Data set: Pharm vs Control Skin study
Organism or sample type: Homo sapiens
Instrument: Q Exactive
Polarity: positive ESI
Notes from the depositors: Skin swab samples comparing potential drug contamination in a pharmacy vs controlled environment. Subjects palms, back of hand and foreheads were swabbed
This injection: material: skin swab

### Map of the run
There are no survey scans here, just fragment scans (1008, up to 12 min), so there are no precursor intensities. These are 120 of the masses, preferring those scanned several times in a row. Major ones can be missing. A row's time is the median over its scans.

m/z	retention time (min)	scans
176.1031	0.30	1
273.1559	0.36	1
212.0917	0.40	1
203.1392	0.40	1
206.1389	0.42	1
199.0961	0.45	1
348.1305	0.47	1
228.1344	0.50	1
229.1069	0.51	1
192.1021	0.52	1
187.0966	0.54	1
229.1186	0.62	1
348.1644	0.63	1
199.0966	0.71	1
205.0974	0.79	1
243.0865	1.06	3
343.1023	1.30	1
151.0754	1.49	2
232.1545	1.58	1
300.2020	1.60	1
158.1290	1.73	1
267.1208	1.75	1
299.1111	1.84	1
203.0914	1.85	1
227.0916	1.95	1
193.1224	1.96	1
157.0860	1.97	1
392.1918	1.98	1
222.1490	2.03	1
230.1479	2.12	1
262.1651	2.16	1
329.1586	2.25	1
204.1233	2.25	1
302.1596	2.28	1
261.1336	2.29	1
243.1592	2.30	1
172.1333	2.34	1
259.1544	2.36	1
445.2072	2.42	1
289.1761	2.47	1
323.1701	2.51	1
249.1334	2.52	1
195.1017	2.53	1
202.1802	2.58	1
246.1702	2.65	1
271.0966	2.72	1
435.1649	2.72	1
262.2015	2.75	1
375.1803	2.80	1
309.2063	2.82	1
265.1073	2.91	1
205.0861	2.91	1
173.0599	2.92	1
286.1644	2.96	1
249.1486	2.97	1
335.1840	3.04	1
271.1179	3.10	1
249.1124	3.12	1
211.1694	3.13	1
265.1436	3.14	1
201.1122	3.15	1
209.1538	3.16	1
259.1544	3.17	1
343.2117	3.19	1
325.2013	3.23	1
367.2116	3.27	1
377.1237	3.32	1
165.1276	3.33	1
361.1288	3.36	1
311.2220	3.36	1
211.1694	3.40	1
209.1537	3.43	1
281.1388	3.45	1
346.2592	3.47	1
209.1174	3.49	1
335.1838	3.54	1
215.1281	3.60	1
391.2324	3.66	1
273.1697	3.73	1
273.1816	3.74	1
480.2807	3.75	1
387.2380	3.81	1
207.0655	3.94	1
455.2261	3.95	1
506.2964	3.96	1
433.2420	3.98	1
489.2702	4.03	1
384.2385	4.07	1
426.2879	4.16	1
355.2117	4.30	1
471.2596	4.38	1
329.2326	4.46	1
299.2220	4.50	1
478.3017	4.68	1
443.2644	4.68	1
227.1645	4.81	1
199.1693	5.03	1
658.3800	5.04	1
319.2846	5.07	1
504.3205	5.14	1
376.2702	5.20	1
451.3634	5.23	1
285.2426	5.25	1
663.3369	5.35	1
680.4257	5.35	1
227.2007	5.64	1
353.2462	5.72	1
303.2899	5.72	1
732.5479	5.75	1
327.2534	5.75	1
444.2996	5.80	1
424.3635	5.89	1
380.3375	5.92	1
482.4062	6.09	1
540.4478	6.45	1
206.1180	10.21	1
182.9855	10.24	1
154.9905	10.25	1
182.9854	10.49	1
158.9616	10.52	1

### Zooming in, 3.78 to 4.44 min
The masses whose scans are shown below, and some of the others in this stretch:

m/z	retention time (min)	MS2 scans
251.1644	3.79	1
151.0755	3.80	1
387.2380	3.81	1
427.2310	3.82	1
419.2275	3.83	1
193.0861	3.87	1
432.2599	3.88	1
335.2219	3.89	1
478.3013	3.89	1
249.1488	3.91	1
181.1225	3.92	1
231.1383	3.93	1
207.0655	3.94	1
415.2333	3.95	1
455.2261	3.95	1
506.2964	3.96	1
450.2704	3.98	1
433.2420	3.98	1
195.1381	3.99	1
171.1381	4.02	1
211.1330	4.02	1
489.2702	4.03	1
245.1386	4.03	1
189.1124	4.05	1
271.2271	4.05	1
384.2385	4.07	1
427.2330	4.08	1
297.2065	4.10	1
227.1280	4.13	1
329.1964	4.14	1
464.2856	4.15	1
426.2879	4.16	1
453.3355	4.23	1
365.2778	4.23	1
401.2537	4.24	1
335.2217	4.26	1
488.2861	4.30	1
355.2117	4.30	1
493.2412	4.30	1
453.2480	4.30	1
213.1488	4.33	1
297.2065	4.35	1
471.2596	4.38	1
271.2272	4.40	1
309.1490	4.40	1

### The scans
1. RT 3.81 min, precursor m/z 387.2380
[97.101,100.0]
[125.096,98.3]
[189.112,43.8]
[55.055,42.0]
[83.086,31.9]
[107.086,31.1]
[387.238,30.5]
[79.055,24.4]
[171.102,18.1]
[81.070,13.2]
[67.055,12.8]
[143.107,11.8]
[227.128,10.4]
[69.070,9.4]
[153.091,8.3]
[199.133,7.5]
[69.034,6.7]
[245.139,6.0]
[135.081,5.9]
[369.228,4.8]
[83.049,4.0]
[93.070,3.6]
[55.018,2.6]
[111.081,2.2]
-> The ion is C20H35O7+.
Peak assignments:
- m/z 55.055 C4H7+
- m/z 67.055 C5H7+
- m/z 69.034 C4H5O+
- m/z 69.070 C5H9+
- m/z 79.055 C6H7+
- m/z 81.070 C6H9+
- m/z 83.086 C6H11+
- m/z 97.101 C7H13+
- m/z 107.086 C8H11+
- m/z 125.096 C8H13O+
- m/z 135.081 C9H11O+
- m/z 143.107 C8H15O2+
- m/z 153.091 C9H13O2+
- m/z 171.102 C9H15O3+
- m/z 189.112 C9H17O4+
- m/z 199.133 C11H19O3+
- m/z 227.128 C12H19O4+
- m/z 245.139 C12H21O5+
- m/z 369.228 C20H33O6+ loss of H2O
- m/z 387.238 precursor

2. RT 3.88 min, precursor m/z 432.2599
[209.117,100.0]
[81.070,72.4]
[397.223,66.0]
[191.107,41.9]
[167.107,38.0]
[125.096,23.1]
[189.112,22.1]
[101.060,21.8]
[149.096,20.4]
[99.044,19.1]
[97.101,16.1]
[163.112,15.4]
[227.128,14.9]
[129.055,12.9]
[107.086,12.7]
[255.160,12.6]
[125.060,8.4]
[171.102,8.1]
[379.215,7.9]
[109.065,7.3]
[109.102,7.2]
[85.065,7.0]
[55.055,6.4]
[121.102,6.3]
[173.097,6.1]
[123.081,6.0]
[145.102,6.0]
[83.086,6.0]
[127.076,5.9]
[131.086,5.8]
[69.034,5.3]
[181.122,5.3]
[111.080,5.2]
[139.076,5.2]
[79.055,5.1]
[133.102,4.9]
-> C21H38NO8+; most likely C21H34O8 as [M+NH4]+. No structure assigned.
Peak assignments:
- m/z 55.055 C4H7+
- m/z 69.034 C4H5O+
- m/z 79.055 C6H7+
- m/z 81.070 C6H9+
- m/z 83.086 C6H11+
- m/z 85.065 C5H9O+
- m/z 97.101 C7H13+
- m/z 99.044 C5H7O2+
- m/z 101.060 C5H9O2+
- m/z 107.086 C8H11+
- m/z 109.065 C7H9O+
- m/z 109.102 C8H13+
- m/z 111.080 C7H11O+
- m/z 121.102 C9H13+
- m/z 125.060 C7H9O2+
- m/z 125.096 C8H13O+
- m/z 127.076 C7H11O2+
- m/z 129.055 C6H9O3+
- m/z 131.086 C10H11+
- m/z 133.102 C10H13+
- m/z 139.076 C8H11O2+
- m/z 145.102 C11H13+
- m/z 149.096 C10H13O+
- m/z 163.112 C11H15O+
- m/z 167.107 C10H15O2+
- m/z 171.102 C9H15O3+
- m/z 173.097 C12H13O+
- m/z 181.122 C11H17O2+
- m/z 189.112 C9H17O4+
- m/z 191.107 C12H15O2+
- m/z 209.117 C12H17O3+
- m/z 227.128 C12H19O4+
- m/z 255.160 C14H23O4+
- m/z 397.223 C21H33O7+ loss of H2O + NH3

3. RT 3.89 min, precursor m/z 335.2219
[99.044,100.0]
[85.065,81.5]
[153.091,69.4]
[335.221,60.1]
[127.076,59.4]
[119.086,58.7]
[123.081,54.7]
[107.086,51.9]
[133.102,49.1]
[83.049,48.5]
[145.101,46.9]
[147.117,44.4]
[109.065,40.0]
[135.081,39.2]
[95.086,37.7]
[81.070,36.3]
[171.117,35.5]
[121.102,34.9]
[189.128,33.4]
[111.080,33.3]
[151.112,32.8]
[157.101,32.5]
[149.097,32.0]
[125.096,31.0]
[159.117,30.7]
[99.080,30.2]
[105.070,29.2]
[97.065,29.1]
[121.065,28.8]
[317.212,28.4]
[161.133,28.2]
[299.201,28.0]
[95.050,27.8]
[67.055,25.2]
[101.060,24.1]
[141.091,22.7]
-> The ion is C20H31O4+.
Peak assignments:
- m/z 67.055 C5H7+
- m/z 81.070 C6H9+
- m/z 83.049 C5H7O+
- m/z 85.065 C5H9O+
- m/z 95.050 C6H7O+
- m/z 95.086 C7H11+
- m/z 97.065 C6H9O+
- m/z 99.044 C5H7O2+
- m/z 99.080 C6H11O+
- m/z 101.060 C5H9O2+
- m/z 105.070 C8H9+
- m/z 107.086 C8H11+
- m/z 109.065 C7H9O+
- m/z 111.080 C7H11O+
- m/z 119.086 C9H11+
- m/z 121.065 C8H9O+
- m/z 121.102 C9H13+
- m/z 125.096 C8H13O+
- m/z 127.076 C7H11O2+
- m/z 133.102 C10H13+
- m/z 135.081 C9H11O+
- m/z 141.091 C8H13O2+
- m/z 145.101 C11H13+
- m/z 147.117 C11H15+
- m/z 149.097 C10H13O+
- m/z 151.112 C10H15O+
- m/z 153.091 C9H13O2+
- m/z 157.101 C12H13+
- m/z 159.117 C12H15+
- m/z 161.133 C12H17+
- m/z 171.117 C13H15+
- m/z 189.128 C13H17O+
- m/z 299.201 C20H27O2+ loss of 2 H2O
- m/z 317.212 C20H29O3+ loss of H2O
- m/z 335.221 precursor

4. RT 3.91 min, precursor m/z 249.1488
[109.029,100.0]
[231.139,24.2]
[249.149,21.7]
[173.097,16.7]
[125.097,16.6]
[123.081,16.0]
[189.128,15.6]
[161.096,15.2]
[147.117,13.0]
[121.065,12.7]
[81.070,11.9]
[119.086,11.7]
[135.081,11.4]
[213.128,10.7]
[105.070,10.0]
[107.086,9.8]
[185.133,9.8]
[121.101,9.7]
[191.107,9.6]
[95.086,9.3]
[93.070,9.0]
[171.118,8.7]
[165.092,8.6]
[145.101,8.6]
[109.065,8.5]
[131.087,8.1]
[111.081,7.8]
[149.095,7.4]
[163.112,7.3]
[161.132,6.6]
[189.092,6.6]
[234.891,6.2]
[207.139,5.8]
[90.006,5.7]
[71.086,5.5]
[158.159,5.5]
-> The ion is C15H21O3+.
Peak assignments:
- m/z 71.086 C5H11+
- m/z 81.070 C6H9+
- m/z 93.070 C7H9+
- m/z 95.086 C7H11+
- m/z 105.070 C8H9+
- m/z 107.086 C8H11+
- m/z 109.029 C6H5O2+
- m/z 109.065 C7H9O+
- m/z 111.081 C7H11O+
- m/z 119.086 C9H11+
- m/z 121.065 C8H9O+
- m/z 121.101 C9H13+
- m/z 125.097 C8H13O+
- m/z 135.081 C9H11O+
- m/z 145.101 C11H13+
- m/z 147.117 C11H15+
- m/z 149.095 C10H13O+
- m/z 161.096 C11H13O+ loss of C4H8O2
- m/z 161.132 C12H17+ loss of C3H4O3
- m/z 163.112 C11H15O+ loss of C4H6O2
- m/z 173.097 C12H13O+ loss of C3H8O2
- m/z 185.133 C14H17+ loss of CH2O2 + H2O
- m/z 189.092 C12H13O2+ loss of C3H8O
- m/z 189.128 C13H17O+ loss of C2H4O2
- m/z 191.107 C12H15O2+ loss of C3H6O
- m/z 207.139 C13H19O2+ loss of C2H2O
- m/z 213.128 C15H17O+ loss of 2 H2O
- m/z 231.139 C15H19O2+ loss of H2O
- m/z 249.149 precursor

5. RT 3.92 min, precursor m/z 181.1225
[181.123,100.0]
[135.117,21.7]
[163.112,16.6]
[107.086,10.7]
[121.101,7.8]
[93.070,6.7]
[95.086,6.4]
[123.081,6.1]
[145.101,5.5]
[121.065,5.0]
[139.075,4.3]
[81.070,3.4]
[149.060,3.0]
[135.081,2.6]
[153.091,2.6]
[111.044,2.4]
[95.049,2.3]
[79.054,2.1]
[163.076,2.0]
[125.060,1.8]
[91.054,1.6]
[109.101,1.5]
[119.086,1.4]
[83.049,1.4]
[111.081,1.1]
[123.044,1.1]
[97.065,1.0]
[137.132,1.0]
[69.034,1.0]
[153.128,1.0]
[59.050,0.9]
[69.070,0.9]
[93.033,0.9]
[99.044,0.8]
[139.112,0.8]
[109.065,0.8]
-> Neutral formula C11H16O2 ([M+H]+); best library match Dihydroactinidiolide, SMILES CC1(C)CCCC2(C)OC(=O)C=C12. Isomers are not excluded.
Peak assignments:
- m/z 59.050 C3H7O+
- m/z 69.034 C4H5O+
- m/z 69.070 C5H9+
- m/z 79.054 C6H7+
- m/z 81.070 C6H9+
- m/z 91.054 C7H7+ loss of C4H10O2
- m/z 93.070 C7H9+ loss of C4H8O2
- m/z 95.086 C7H11+ loss of C4H6O2
- m/z 97.065 C6H9O+ loss of C5H8O
- m/z 107.086 C8H11+ loss of C3H6O2
- m/z 109.101 C8H13+ loss of C3H4O2
- m/z 111.044 C6H7O2+ loss of C5H10
- m/z 119.086 C9H11+ loss of C2H6O2
- m/z 121.065 C8H9O+ loss of C3H8O
- m/z 121.101 C9H13+ loss of C2H4O2
- m/z 125.060 C7H9O2+ loss of C4H8
- m/z 135.117 C10H15+ loss of CH2O2
- m/z 137.132 C10H17+ loss of CO2
- m/z 139.075 C8H11O2+ loss of C3H6
- m/z 145.101 C11H13+ loss of 2 H2O
- m/z 153.128 C10H17O+ loss of CO
- m/z 163.112 C11H15O+ loss of H2O
- m/z 181.123 precursor

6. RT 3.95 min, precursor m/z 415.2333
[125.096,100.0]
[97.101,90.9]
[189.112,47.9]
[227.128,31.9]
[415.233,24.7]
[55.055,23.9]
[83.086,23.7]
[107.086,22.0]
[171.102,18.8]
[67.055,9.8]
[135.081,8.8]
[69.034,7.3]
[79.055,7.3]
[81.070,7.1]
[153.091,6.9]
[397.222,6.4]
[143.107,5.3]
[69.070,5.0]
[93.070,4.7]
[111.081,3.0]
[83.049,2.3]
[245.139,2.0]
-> Appears at about the same time as scan 2, and the two masses fit one molecule, C21H34O8, as [M+NH4]+ there and [M+H]+ here. The ion is then C21H35O8+.
Peak assignments:
- m/z 55.055 C4H7+
- m/z 67.055 C5H7+
- m/z 69.034 C4H5O+
- m/z 69.070 C5H9+
- m/z 79.055 C6H7+
- m/z 81.070 C6H9+
- m/z 83.086 C6H11+
- m/z 93.070 C7H9+
- m/z 97.101 C7H13+
- m/z 107.086 C8H11+
- m/z 125.096 C8H13O+
- m/z 135.081 C9H11O+
- m/z 143.107 C8H15O2+
- m/z 153.091 C9H13O2+
- m/z 171.102 C9H15O3+
- m/z 189.112 C9H17O4+
- m/z 227.128 C12H19O4+
- m/z 397.222 C21H33O7+ loss of H2O
- m/z 415.233 precursor

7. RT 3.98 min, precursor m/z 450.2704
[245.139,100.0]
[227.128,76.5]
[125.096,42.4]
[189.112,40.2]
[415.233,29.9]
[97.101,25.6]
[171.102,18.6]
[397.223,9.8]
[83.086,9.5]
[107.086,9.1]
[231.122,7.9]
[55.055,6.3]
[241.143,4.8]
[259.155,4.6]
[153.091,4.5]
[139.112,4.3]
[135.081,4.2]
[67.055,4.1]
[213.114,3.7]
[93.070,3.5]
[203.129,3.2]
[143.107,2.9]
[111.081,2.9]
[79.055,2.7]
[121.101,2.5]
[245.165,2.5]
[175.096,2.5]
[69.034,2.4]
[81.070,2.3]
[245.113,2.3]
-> Ion formula probably C21H40NO9+.
Peak assignments:
- m/z 55.055 C4H7+
- m/z 67.055 C5H7+
- m/z 83.086 C6H11+
- m/z 97.101 C7H13+
- m/z 107.086 C8H11+
- m/z 125.096 C8H13O+
- m/z 135.081 C9H11O+
- m/z 139.112 C9H15O+
- m/z 153.091 C9H13O2+
- m/z 171.102 C9H15O3+
- m/z 189.112 C9H17O4+
- m/z 227.128 C12H19O4+
- m/z 231.122 C11H19O5+
- m/z 241.143 C13H21O4+
- m/z 245.139 C12H21O5+
- m/z 259.155 C13H23O5+
- m/z 397.223 C21H33O7+ loss of 2 H2O + NH3
- m/z 415.233 C21H35O8+ loss of H2O + NH3

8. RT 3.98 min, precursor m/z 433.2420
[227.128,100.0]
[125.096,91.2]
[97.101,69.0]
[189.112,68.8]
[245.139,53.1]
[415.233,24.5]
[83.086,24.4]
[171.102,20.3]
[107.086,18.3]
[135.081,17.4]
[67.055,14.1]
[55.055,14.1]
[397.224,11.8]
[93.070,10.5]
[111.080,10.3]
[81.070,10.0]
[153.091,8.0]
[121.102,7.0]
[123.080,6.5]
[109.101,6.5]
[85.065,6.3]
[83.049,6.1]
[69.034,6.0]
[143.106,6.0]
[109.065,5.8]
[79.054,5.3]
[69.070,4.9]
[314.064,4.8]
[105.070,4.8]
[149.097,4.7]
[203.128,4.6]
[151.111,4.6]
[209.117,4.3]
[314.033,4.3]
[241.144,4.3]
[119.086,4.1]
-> Ion formula probably C21H37O9+.
Peak assignments:
- m/z 55.055 C4H7+
- m/z 67.055 C5H7+
- m/z 69.034 C4H5O+
- m/z 69.070 C5H9+
- m/z 79.054 C6H7+
- m/z 81.070 C6H9+
- m/z 83.049 C5H7O+
- m/z 83.086 C6H11+
- m/z 85.065 C5H9O+
- m/z 93.070 C7H9+
- m/z 97.101 C7H13+
- m/z 105.070 C8H9+
- m/z 107.086 C8H11+
- m/z 109.065 C7H9O+
- m/z 109.101 C8H13+
- m/z 111.080 C7H11O+
- m/z 119.086 C9H11+
- m/z 121.102 C9H13+
- m/z 125.096 C8H13O+
- m/z 135.081 C9H11O+
- m/z 143.106 C8H15O2+
- m/z 149.097 C10H13O+
- m/z 151.111 C10H15O+
- m/z 153.091 C9H13O2+
- m/z 171.102 C9H15O3+
- m/z 189.112 C9H17O4+
- m/z 203.128 C10H19O4+
- m/z 209.117 C12H17O3+
- m/z 227.128 C12H19O4+
- m/z 241.144 C13H21O4+
- m/z 245.139 C12H21O5+
- m/z 415.233 C21H35O8+ loss of H2O

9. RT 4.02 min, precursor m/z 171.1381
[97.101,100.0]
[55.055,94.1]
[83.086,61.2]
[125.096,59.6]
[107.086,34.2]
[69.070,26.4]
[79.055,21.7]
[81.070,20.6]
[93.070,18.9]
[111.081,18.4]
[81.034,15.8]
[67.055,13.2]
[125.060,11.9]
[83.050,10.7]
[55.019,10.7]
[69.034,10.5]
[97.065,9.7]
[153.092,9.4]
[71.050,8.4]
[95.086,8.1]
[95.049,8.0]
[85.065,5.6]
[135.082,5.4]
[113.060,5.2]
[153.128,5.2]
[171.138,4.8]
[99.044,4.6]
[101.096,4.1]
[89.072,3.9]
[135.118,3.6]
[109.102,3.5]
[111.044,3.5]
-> The ion is C10H19O2+. May be an in-source fragment.
Peak assignments:
- m/z 55.019 C3H3O+
- m/z 55.055 C4H7+
- m/z 67.055 C5H7+
- m/z 69.034 C4H5O+
- m/z 69.070 C5H9+
- m/z 71.050 C4H7O+
- m/z 79.055 C6H7+
- m/z 81.034 C5H5O+
- m/z 81.070 C6H9+ loss of C4H10O2
- m/z 83.050 C5H7O+ loss of C5H12O
- m/z 83.086 C6H11+ loss of C4H8O2
- m/z 85.065 C5H9O+ loss of C5H10O
- m/z 93.070 C7H9+
- m/z 95.086 C7H11+ loss of C3H8O2
- m/z 97.065 C6H9O+ loss of C4H10O
- m/z 97.101 C7H13+ loss of C3H6O2
- m/z 99.044 C5H7O2+ loss of C5H12
- m/z 101.096 C6H13O+ loss of C4H6O
- m/z 107.086 C8H11+
- m/z 111.081 C7H11O+ loss of C3H8O
- m/z 113.060 C6H9O2+ loss of C4H10
- m/z 125.096 C8H13O+ loss of C2H6O
- m/z 153.128 C10H17O+ loss of H2O
- m/z 171.138 precursor

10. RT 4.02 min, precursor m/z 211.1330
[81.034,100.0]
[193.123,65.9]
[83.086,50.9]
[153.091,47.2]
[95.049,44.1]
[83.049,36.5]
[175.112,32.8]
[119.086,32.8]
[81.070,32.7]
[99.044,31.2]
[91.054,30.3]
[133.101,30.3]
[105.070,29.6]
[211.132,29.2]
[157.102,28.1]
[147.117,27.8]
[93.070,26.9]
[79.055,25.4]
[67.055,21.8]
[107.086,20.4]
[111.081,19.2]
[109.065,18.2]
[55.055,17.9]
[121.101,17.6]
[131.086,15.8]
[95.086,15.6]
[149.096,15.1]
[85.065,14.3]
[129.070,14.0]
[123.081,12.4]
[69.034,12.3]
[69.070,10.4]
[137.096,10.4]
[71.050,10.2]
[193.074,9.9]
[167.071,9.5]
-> The ion is C12H19O3+.
Peak assignments:
- m/z 55.055 C4H7+
- m/z 67.055 C5H7+
- m/z 69.034 C4H5O+
- m/z 69.070 C5H9+
- m/z 71.050 C4H7O+
- m/z 79.055 C6H7+
- m/z 81.034 C5H5O+
- m/z 81.070 C6H9+
- m/z 83.049 C5H7O+
- m/z 83.086 C6H11+
- m/z 85.065 C5H9O+
- m/z 91.054 C7H7+
- m/z 93.070 C7H9+
- m/z 95.049 C6H7O+
- m/z 95.086 C7H11+
- m/z 99.044 C5H7O2+
- m/z 105.070 C8H9+
- m/z 107.086 C8H11+
- m/z 109.065 C7H9O+
- m/z 111.081 C7H11O+
- m/z 119.086 C9H11+ loss of C3H8O3
- m/z 121.101 C9H13+ loss of C3H6O3
- m/z 129.070 C10H9+
- m/z 131.086 C10H11+
- m/z 133.101 C10H13+ loss of C2H6O3
- m/z 137.096 C9H13O+ loss of C3H6O2
- m/z 147.117 C11H15+ loss of CH2O2 + H2O
- m/z 149.096 C10H13O+ loss of C2H6O2
- m/z 153.091 C9H13O2+ loss of C3H6O
- m/z 157.102 C12H13+ loss of 3 H2O
- m/z 167.071 C9H11O3+ loss of C3H8
- m/z 175.112 C12H15O+ loss of 2 H2O
- m/z 193.123 C12H17O2+ loss of H2O
- m/z 211.132 precursor

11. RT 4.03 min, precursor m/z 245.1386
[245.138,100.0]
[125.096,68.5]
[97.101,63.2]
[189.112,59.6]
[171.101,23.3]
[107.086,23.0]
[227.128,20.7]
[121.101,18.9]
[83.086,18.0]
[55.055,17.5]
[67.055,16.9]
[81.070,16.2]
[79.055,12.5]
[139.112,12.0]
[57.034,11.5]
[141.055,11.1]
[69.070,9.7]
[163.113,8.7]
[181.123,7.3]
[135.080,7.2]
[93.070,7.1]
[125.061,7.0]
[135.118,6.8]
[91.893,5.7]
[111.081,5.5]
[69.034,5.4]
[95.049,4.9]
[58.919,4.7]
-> The ion is C12H21O5+.
Peak assignments:
- m/z 55.055 C4H7+
- m/z 57.034 C3H5O+
- m/z 67.055 C5H7+
- m/z 69.034 C4H5O+
- m/z 69.070 C5H9+
- m/z 79.055 C6H7+
- m/z 81.070 C6H9+
- m/z 83.086 C6H11+
- m/z 93.070 C7H9+
- m/z 95.049 C6H7O+
- m/z 97.101 C7H13+
- m/z 107.086 C8H11+
- m/z 111.081 C7H11O+
- m/z 121.101 C9H13+
- m/z 125.061 C7H9O2+
- m/z 125.096 C8H13O+
- m/z 135.080 C9H11O+
- m/z 135.118 C10H15+
- m/z 139.112 C9H15O+
- m/z 141.055 C7H9O3+
- m/z 163.113 C11H15O+
- m/z 171.101 C9H15O3+ loss of C3H6O2
- m/z 181.123 C11H17O2+ loss of CH2O2 + H2O
- m/z 189.112 C9H17O4+ loss of C3H4O
- m/z 227.128 C12H19O4+ loss of H2O
- m/z 245.138 precursor

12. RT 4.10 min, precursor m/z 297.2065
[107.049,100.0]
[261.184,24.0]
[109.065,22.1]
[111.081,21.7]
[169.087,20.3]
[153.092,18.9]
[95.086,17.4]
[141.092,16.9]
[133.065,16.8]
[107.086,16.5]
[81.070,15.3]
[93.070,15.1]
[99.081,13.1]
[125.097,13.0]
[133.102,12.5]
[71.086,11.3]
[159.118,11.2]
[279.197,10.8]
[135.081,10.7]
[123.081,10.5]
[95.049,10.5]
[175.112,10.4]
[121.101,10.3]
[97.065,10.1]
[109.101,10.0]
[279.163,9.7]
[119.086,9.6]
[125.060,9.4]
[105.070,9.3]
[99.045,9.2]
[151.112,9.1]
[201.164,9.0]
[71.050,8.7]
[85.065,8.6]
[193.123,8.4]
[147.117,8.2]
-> Ion formula probably C17H29O4+.
Peak assignments:
- m/z 71.050 C4H7O+
- m/z 71.086 C5H11+
- m/z 81.070 C6H9+
- m/z 85.065 C5H9O+
- m/z 93.070 C7H9+
- m/z 95.049 C6H7O+
- m/z 95.086 C7H11+
- m/z 97.065 C6H9O+
- m/z 99.045 C5H7O2+
- m/z 99.081 C6H11O+
- m/z 105.070 C8H9+
- m/z 107.049 C7H7O+
- m/z 107.086 C8H11+
- m/z 109.065 C7H9O+
- m/z 109.101 C8H13+
- m/z 111.081 C7H11O+
- m/z 119.086 C9H11+
- m/z 121.101 C9H13+
- m/z 125.060 C7H9O2+
- m/z 125.097 C8H13O+
- m/z 133.065 C9H9O+
- m/z 133.102 C10H13+
- m/z 135.081 C9H11O+
- m/z 141.092 C8H13O2+
- m/z 147.117 C11H15+
- m/z 151.112 C10H15O+
- m/z 153.092 C9H13O2+
- m/z 159.118 C12H15+
- m/z 193.123 C12H17O2+
- m/z 201.164 C15H21+
- m/z 279.197 C17H27O3+ loss of H2O

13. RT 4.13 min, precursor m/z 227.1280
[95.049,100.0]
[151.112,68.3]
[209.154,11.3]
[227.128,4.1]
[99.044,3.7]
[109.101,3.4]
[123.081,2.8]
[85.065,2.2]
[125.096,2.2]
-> C12H19O4+; most likely C12H18O4 as [M+H]+. No structure assigned.
Peak assignments:
- m/z 95.049 C6H7O+
- m/z 151.112 C10H15O+ loss of C2H4O3
- m/z 227.128 precursor

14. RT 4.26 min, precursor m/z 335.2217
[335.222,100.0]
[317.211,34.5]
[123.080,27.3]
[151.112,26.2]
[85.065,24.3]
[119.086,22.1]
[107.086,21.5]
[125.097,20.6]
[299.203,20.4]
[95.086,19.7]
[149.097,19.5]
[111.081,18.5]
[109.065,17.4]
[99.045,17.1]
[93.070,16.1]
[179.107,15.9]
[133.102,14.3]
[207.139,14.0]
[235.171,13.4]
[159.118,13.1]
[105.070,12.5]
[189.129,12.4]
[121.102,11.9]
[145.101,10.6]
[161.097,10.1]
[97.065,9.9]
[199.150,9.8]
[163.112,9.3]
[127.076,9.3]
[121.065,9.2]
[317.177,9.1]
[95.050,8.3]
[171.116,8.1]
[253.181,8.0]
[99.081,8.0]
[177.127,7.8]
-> The ion is C20H31O4+.
Peak assignments:
- m/z 85.065 C5H9O+
- m/z 93.070 C7H9+
- m/z 95.050 C6H7O+
- m/z 95.086 C7H11+
- m/z 97.065 C6H9O+
- m/z 99.045 C5H7O2+
- m/z 99.081 C6H11O+
- m/z 105.070 C8H9+
- m/z 107.086 C8H11+
- m/z 109.065 C7H9O+
- m/z 111.081 C7H11O+
- m/z 119.086 C9H11+
- m/z 121.065 C8H9O+
- m/z 121.102 C9H13+
- m/z 125.097 C8H13O+
- m/z 127.076 C7H11O2+
- m/z 133.102 C10H13+
- m/z 145.101 C11H13+
- m/z 149.097 C10H13O+
- m/z 151.112 C10H15O+
- m/z 161.097 C11H13O+
- m/z 163.112 C11H15O+
- m/z 171.116 C13H15+
- m/z 177.127 C12H17O+
- m/z 179.107 C11H15O2+
- m/z 189.129 C13H17O+
- m/z 207.139 C13H19O2+
- m/z 253.181 C15H25O3+ loss of C5H6O
- m/z 317.211 C20H29O3+ loss of H2O
- m/z 335.222 precursor
Possible structures (probability):
- Tianchimycin A, CC1CC(C)C(O)C(C)C=CC(=O)OC(C)C(C)C=CC=CC1=O as [M+H]+: 5%
- Narbonolide, CCC1OC(=O)C(C)C(=O)C(C)C(O)C(C)CC(C)C(=O)C=CC1C as [M+H-H2O]+: 5%
- not listed: 90%

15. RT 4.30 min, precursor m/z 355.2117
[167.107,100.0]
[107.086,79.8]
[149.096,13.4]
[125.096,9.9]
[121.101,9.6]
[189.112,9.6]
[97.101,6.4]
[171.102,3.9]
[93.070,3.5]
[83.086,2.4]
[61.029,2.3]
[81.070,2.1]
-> C19H31O6+; most likely C19H30O6 as [M+H]+. No structure assigned.
Peak assignments:
- m/z 97.101 C7H13+
- m/z 107.086 C8H11+
- m/z 121.101 C9H13+
- m/z 125.096 C8H13O+
- m/z 149.096 C10H13O+
- m/z 167.107 C10H15O2+
- m/z 189.112 C9H17O4+

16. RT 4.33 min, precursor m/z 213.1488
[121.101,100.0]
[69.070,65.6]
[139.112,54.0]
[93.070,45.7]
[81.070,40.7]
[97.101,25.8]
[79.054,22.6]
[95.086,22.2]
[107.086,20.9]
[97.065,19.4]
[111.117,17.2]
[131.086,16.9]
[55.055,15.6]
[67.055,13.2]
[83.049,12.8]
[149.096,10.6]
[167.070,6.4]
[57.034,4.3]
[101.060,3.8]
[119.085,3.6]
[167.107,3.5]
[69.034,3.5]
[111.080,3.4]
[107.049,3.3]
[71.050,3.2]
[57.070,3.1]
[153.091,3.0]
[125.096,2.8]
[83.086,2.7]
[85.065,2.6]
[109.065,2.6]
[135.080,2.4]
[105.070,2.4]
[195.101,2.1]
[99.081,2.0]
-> The ion is C12H21O3+.
Peak assignments:
- m/z 55.055 C4H7+
- m/z 57.034 C3H5O+
- m/z 67.055 C5H7+
- m/z 69.070 C5H9+
- m/z 79.054 C6H7+
- m/z 81.070 C6H9+
- m/z 83.049 C5H7O+
- m/z 93.070 C7H9+
- m/z 95.086 C7H11+
- m/z 97.065 C6H9O+
- m/z 97.101 C7H13+
- m/z 107.086 C8H11+
- m/z 111.117 C8H15+
- m/z 121.101 C9H13+ loss of C3H8O3
- m/z 131.086 C10H11+
- m/z 139.112 C9H15O+ loss of C3H6O2
- m/z 149.096 C10H13O+

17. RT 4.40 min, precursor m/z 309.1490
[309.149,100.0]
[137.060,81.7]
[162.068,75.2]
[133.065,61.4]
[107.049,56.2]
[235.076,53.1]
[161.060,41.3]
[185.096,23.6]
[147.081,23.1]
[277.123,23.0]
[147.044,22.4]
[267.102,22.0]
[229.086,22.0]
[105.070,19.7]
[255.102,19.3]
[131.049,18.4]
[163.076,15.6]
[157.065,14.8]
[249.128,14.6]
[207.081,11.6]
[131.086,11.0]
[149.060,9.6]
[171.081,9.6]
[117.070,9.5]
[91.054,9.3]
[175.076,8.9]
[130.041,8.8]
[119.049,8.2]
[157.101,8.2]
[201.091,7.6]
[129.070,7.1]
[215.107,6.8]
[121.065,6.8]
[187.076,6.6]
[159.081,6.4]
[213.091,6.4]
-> The ion is C20H21O3+.
Peak assignments:
- m/z 91.054 C7H7+
- m/z 105.070 C8H9+
- m/z 107.049 C7H7O+
- m/z 117.070 C9H9+
- m/z 119.049 C8H7O+
- m/z 121.065 C8H9O+
- m/z 129.070 C10H9+
- m/z 130.041 C9H6O+•
- m/z 131.049 C9H7O+
- m/z 131.086 C10H11+
- m/z 133.065 C9H9O+
- m/z 137.060 C8H9O2+
- m/z 147.044 C9H7O2+
- m/z 147.081 C10H11O+
- m/z 149.060 C9H9O2+
- m/z 157.065 C11H9O+
- m/z 157.101 C12H13+
- m/z 159.081 C11H11O+
- m/z 161.060 C10H9O2+
- m/z 162.068 C10H10O2+•
- m/z 163.076 C10H11O2+
- m/z 171.081 C12H11O+
- m/z 175.076 C11H11O2+
- m/z 185.096 C13H13O+
- m/z 187.076 C12H11O2+
- m/z 201.091 C13H13O2+
- m/z 207.081 C15H11O+
- m/z 213.091 C14H13O2+ loss of C6H8O
- m/z 215.107 C14H15O2+ loss of C6H6O
- m/z 229.086 C14H13O3+ loss of C6H8
- m/z 235.076 C16H11O2+ loss of C4H10O
- m/z 249.128 C18H17O+ loss of C2H4O2
- m/z 255.102 C16H15O3+ loss of C4H6
- m/z 267.102 C17H15O3+ loss of C3H6
- m/z 277.123 C19H17O2+ loss of CH4O
- m/z 309.149 precursor

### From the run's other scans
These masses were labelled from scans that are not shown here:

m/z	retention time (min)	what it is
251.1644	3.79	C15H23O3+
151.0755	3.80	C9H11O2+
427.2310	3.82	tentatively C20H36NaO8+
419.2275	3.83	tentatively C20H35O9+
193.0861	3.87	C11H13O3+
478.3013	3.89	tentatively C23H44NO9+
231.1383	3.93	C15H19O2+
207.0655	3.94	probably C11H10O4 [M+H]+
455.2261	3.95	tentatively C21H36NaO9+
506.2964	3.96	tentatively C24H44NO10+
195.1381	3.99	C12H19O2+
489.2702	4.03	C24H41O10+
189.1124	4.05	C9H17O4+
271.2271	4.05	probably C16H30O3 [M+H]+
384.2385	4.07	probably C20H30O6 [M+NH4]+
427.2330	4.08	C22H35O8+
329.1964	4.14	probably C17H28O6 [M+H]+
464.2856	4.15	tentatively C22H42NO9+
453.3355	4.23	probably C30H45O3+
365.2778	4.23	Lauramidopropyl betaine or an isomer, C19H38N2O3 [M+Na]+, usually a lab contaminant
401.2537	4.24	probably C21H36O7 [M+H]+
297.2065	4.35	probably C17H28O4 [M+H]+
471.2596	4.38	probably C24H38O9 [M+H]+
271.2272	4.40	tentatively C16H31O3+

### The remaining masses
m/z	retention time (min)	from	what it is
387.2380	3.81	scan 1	C20H35O7+
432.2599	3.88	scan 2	probably C21H34O8 [M+NH4]+
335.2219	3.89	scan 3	C20H31O4+
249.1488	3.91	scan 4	C15H21O3+
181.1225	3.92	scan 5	putatively Dihydroactinidiolide, C11H16O2 [M+H]+
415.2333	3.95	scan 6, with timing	probably [M+H]+ of the molecule that gives 432.2599 (C21H34O8)
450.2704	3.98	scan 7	tentatively C21H40NO9+
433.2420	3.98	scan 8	tentatively C21H37O9+
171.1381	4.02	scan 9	C10H19O2+
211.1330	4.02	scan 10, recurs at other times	C12H19O3+ (perhaps background, or a peak's tail)
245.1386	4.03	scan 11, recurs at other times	C12H21O5+ (perhaps background, or a peak's tail)
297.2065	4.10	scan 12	tentatively C17H29O4+
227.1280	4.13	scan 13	probably C12H18O4 [M+H]+
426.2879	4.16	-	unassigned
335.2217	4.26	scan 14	C20H31O4+
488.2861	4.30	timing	probably [M+NH4]+ of the molecule that gives 471.2596 (C24H38O9)
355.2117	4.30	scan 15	probably C19H30O6 [M+H]+
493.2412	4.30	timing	probably [M+Na]+ of the molecule that gives 471.2596 (C24H38O9)
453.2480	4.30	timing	probably [M+H-H2O]+ of the molecule that gives 471.2596 (C24H38O9)
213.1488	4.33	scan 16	C12H21O3+
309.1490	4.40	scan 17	C20H21O3+

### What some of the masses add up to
- At 3.88 min, 2 masses probably come from one molecule, C21H34O8: 432.2599 [M+NH4]+ and 415.2333 [M+H]+.
- At 4.38 min, 4 masses probably come from one molecule, C24H38O9: 471.2596 [M+H]+, 493.2412 [M+Na]+, 488.2861 [M+NH4]+ and 453.2480 [M+H-H2O]+.